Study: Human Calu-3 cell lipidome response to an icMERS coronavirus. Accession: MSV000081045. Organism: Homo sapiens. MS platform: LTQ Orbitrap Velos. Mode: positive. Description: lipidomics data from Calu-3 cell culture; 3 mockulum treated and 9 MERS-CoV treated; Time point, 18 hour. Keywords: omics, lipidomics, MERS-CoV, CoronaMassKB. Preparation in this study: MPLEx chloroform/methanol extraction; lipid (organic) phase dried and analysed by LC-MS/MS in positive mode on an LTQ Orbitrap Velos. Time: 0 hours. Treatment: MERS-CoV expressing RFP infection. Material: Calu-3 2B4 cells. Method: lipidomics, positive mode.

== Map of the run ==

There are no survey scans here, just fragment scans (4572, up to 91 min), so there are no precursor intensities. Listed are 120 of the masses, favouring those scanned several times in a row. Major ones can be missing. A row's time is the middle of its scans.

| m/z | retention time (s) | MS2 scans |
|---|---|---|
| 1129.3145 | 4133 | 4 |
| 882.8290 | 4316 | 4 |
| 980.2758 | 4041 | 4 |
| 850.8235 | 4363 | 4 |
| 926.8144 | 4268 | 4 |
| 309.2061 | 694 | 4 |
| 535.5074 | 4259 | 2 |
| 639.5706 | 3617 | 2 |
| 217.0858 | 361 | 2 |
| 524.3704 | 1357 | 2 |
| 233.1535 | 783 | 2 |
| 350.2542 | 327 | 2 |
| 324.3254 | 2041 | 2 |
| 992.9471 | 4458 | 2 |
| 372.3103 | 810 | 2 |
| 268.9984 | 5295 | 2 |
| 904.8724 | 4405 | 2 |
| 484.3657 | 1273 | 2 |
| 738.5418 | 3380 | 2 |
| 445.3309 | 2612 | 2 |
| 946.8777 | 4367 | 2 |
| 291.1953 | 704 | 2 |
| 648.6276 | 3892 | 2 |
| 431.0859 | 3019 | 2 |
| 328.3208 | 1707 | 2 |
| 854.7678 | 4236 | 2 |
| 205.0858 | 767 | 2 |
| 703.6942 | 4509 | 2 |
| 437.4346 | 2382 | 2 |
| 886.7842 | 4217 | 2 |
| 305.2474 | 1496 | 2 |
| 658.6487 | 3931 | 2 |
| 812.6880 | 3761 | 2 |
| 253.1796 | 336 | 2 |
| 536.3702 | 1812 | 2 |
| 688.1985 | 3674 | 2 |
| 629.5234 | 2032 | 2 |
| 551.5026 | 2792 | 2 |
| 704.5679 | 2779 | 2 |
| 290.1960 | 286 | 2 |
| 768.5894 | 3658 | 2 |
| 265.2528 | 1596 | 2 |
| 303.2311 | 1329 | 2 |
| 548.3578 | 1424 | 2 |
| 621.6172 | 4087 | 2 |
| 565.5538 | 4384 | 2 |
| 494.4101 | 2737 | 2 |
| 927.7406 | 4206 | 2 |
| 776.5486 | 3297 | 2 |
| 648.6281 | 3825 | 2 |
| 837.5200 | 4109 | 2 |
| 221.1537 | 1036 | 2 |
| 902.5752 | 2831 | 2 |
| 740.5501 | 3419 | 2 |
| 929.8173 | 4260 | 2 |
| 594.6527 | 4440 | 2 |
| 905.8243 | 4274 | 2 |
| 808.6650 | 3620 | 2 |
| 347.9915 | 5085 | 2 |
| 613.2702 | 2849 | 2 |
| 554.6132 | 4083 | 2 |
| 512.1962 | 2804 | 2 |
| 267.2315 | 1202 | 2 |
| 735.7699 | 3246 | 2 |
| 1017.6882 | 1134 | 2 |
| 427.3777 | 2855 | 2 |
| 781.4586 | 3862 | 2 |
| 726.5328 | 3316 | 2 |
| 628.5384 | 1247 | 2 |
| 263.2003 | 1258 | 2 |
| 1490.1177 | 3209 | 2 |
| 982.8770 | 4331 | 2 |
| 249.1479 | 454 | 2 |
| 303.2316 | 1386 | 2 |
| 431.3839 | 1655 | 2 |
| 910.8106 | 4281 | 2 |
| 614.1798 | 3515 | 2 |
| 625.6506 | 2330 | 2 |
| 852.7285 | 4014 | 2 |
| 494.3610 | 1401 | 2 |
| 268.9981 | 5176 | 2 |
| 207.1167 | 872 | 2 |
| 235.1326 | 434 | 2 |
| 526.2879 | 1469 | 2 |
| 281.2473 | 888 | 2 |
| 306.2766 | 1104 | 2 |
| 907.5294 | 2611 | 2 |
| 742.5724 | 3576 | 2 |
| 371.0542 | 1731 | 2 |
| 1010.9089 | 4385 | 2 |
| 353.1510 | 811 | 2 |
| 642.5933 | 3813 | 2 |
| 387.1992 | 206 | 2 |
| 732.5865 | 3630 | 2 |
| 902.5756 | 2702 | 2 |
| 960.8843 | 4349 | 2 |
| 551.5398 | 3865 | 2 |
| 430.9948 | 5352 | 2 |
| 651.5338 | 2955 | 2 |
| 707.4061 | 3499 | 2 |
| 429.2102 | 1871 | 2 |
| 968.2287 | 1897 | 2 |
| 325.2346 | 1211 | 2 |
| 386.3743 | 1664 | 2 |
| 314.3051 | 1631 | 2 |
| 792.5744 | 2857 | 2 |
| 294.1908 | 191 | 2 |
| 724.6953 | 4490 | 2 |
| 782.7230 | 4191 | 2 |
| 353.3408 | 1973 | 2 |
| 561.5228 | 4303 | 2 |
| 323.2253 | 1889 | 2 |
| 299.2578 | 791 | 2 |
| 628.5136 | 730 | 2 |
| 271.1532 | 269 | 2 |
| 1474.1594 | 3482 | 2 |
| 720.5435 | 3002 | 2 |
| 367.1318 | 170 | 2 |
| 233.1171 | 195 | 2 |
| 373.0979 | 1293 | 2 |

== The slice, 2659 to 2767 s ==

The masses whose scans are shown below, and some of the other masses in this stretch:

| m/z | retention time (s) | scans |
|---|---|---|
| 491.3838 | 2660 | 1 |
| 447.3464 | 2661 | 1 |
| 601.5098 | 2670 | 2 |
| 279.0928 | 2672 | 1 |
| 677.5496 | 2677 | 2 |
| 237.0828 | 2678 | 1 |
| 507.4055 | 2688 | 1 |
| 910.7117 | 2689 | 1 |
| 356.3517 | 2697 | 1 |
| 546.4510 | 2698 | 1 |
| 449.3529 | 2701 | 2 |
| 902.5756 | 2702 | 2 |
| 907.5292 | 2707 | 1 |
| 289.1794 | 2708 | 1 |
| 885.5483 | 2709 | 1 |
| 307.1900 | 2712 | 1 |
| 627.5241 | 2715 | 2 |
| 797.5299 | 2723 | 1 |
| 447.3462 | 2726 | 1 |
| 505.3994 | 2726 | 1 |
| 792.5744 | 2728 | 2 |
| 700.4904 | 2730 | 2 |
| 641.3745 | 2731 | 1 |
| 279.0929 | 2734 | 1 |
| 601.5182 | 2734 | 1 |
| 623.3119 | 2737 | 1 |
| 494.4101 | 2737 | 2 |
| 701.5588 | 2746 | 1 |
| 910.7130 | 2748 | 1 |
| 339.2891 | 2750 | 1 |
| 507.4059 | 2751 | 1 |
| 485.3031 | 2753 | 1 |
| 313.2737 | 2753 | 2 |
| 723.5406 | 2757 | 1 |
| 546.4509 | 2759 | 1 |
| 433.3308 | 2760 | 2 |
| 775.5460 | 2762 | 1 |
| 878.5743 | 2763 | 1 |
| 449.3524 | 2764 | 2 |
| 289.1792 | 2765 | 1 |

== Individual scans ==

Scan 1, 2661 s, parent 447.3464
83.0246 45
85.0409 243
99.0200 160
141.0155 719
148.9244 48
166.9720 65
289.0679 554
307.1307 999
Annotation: Ion formula probably C28H47O4+. This scan alone may not settle the call. Much of the strong signal is not assigned to this ion.

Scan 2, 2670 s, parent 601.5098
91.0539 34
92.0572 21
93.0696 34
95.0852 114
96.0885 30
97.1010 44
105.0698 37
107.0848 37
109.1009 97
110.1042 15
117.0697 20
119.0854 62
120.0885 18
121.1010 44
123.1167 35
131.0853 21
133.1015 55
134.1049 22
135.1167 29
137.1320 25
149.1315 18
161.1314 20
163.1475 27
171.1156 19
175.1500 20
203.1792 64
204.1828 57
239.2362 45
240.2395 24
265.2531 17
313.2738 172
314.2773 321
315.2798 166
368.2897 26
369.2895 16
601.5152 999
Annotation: By mass alone: 163.1475 C12H19+, 137.1320 C10H17+, 135.1167 C10H15+, 133.1015 C10H13+, 131.0853 C10H11+, 123.1167 C9H15+, 121.1010 C9H13+, 119.0854 C9H11+, 117.0697 C9H9+, 109.1009 C8H13+, 107.0848 C8H11+, 105.0698 C8H9+, 97.1010 C7H13+, 95.0852 C7H11+, 93.0696 C7H9+, 91.0539 C7H7+. No confident formula. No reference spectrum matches.

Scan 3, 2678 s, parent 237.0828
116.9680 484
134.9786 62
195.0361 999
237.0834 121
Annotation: Likely inorganic or metal-containing ion.

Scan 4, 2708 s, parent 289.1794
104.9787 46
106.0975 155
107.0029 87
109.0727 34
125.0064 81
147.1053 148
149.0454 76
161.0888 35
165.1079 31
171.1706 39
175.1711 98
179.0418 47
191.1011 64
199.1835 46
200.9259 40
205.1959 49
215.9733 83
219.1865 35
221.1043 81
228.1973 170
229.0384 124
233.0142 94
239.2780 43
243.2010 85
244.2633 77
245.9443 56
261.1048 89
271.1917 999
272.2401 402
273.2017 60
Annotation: By mass alone: 106.0975 C3H12N3O+. No confident formula. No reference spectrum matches.

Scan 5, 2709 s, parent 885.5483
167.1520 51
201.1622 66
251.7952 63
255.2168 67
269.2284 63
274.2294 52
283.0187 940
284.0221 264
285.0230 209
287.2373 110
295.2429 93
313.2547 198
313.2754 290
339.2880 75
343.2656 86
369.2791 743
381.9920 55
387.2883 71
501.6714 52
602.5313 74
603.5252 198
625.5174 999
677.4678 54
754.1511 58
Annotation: Likely formula C47H81O13P ([M+H]+, ion C47H82O13P+).
Annotated peaks:
  287.2373: C20H31O+
  295.2429: C22H31+
  339.2880: C21H39O3+
  369.2791: C25H37O2+
  387.2883: C25H39O3+

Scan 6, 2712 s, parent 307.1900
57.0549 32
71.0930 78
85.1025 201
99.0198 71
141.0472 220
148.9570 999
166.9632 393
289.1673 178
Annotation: The ion is C18H27O4+. This scan alone may not settle the call. Much of the strong signal is not assigned to this ion.

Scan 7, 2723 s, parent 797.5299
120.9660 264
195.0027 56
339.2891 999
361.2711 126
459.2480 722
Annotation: Ion formula probably C42H79NaO10P+.
Annotated peaks:
  195.0027: C3H9NaO6P+
  339.2891: C21H39O3+
  361.2711: C21H38NaO3+
  459.2480: C21H41NaO7P+

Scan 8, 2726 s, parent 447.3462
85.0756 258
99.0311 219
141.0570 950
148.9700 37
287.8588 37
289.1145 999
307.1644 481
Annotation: Ion formula probably C28H47O4+. This scan alone may not settle the call. Much of the strong signal is not assigned to this ion.

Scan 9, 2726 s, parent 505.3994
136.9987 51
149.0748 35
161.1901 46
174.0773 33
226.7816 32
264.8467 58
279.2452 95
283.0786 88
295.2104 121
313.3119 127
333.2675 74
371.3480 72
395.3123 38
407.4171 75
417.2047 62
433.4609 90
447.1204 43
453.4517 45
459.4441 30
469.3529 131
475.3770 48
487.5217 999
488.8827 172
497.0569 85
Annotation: Ion formula probably C30H53N2O4+. This scan alone may not settle the call. Much of the strong signal is not assigned to this ion.

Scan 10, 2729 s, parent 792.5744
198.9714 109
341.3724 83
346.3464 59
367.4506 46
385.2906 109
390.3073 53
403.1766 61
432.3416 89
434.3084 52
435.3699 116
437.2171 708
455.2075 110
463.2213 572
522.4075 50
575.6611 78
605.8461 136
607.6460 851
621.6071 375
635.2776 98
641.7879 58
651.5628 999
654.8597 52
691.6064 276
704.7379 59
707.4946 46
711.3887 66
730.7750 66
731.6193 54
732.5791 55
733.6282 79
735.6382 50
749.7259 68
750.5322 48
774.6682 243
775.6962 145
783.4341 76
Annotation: Ion formula probably C42H83NO10P+.

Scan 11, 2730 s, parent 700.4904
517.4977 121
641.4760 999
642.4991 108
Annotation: Probably PC 28:0, C36H72NO8P, as [M+Na]+. This scan alone may not settle the call.
Annotated peaks:
  517.4977: C35H65O2+

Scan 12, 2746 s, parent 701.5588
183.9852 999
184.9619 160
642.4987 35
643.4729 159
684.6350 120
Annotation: Ion formula probably C39H78N2O6P+. This scan alone may not settle the call. Much of the strong signal is not assigned to this ion.

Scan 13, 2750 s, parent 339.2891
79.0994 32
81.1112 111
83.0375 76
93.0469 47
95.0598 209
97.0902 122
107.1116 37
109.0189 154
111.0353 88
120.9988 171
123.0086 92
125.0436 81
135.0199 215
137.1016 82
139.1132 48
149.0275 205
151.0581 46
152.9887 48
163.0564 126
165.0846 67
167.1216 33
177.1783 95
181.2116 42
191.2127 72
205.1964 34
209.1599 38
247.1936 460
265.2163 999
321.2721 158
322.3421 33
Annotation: Ion formula probably C21H39O3+.

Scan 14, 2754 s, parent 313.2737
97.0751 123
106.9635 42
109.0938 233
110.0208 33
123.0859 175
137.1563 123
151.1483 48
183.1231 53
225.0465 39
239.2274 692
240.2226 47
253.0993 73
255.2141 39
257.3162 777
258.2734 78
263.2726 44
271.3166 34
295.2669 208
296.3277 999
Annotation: The ion is C19H37O3+. This scan alone may not settle the call.

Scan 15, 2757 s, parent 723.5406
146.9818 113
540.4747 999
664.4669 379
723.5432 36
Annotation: A weak lead: SM 34:2;O2, C39H77N2O6P, [M+Na]+.
Annotated peaks:
  146.9818: C2H5NaO4P+
  540.4747: C34H63NNaO2+ (loss of C5H14NO4P)
  664.4669: C36H68NNaO6P+ (loss of C3H9N)
  723.5432: C39H77N2NaO6P+ precursor

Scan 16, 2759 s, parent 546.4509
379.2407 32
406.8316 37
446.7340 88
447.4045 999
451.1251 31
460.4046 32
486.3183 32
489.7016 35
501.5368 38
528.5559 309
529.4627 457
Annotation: Ion formula probably C34H60NO4+.

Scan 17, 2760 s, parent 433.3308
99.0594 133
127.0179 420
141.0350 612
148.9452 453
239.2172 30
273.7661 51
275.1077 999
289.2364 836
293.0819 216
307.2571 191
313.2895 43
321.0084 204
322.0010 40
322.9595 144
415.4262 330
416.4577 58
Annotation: Ion formula probably C27H45O4+. Much of the strong signal is not assigned to this ion.

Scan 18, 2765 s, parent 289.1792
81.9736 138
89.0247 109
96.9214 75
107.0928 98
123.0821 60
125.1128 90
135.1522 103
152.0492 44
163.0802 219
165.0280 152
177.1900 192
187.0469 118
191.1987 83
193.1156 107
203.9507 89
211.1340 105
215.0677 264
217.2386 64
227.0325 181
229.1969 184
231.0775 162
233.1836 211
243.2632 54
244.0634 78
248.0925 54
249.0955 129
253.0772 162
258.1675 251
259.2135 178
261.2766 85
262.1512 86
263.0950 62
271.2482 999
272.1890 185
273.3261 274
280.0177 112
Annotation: Ion formula probably C18H25O3+. This scan alone may not settle the call. Much of the strong signal is not assigned to this ion.

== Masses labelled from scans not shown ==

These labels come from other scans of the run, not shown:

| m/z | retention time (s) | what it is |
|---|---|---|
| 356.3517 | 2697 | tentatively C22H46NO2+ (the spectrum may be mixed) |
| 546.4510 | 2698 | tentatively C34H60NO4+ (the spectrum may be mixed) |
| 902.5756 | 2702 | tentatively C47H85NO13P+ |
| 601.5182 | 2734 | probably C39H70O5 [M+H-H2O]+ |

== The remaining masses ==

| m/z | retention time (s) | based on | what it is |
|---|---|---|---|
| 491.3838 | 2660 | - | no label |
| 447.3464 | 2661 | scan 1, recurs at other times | tentatively C28H47O4+ (the spectrum may be mixed) (perhaps background, or a peak's tail) |
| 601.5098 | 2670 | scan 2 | no label |
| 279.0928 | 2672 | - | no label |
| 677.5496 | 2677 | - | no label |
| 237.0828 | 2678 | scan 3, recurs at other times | probably an inorganic or metal-containing ion (perhaps background, or a peak's tail) |
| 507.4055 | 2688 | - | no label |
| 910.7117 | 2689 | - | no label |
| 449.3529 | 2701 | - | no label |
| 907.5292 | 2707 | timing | probably [M+Na]+ of the molecule that gives 885.5483 (C47H81O13P) |
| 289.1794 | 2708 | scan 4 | no label |
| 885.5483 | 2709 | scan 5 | probably C47H81O13P [M+H]+ |
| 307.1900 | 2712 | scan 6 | probably C18H27O4+ (the spectrum may be mixed) |
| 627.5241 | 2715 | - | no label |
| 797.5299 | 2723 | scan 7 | tentatively C42H79NaO10P+ |
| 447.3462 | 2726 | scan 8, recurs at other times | tentatively C28H47O4+ (the spectrum may be mixed) (perhaps background, or a peak's tail) |
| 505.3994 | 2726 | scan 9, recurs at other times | tentatively C30H53N2O4+ (the spectrum may be mixed) (perhaps background, or a peak's tail) |
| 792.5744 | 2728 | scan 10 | tentatively C42H83NO10P+ |
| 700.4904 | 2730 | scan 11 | likely PC 28:0, C36H72NO8P [M+Na]+ |
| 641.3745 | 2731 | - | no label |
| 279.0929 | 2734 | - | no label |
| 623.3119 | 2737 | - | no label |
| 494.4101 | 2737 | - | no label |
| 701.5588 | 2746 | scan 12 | tentatively C39H78N2O6P+ (the spectrum may be mixed) |
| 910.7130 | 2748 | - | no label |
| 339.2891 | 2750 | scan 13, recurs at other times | tentatively C21H39O3+ (perhaps background, or a peak's tail) |
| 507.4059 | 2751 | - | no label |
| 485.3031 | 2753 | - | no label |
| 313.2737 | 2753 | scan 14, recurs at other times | probably C19H37O3+ (perhaps background, or a peak's tail) |
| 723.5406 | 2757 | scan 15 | tentatively SM 34:2;O2, C39H77N2O6P [M+Na]+ |
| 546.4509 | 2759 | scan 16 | tentatively C34H60NO4+ |
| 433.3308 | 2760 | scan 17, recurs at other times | tentatively C27H45O4+ (the spectrum may be mixed) (perhaps background, or a peak's tail) |
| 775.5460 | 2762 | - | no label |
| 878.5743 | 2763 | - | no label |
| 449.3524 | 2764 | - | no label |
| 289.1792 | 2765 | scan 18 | tentatively C18H25O3+ (the spectrum may be mixed) |

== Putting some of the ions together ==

- At 2709 s, 2 masses probably come from one molecule, C47H81O13P: 885.5483 [M+H]+ and 907.5292 [M+Na]+.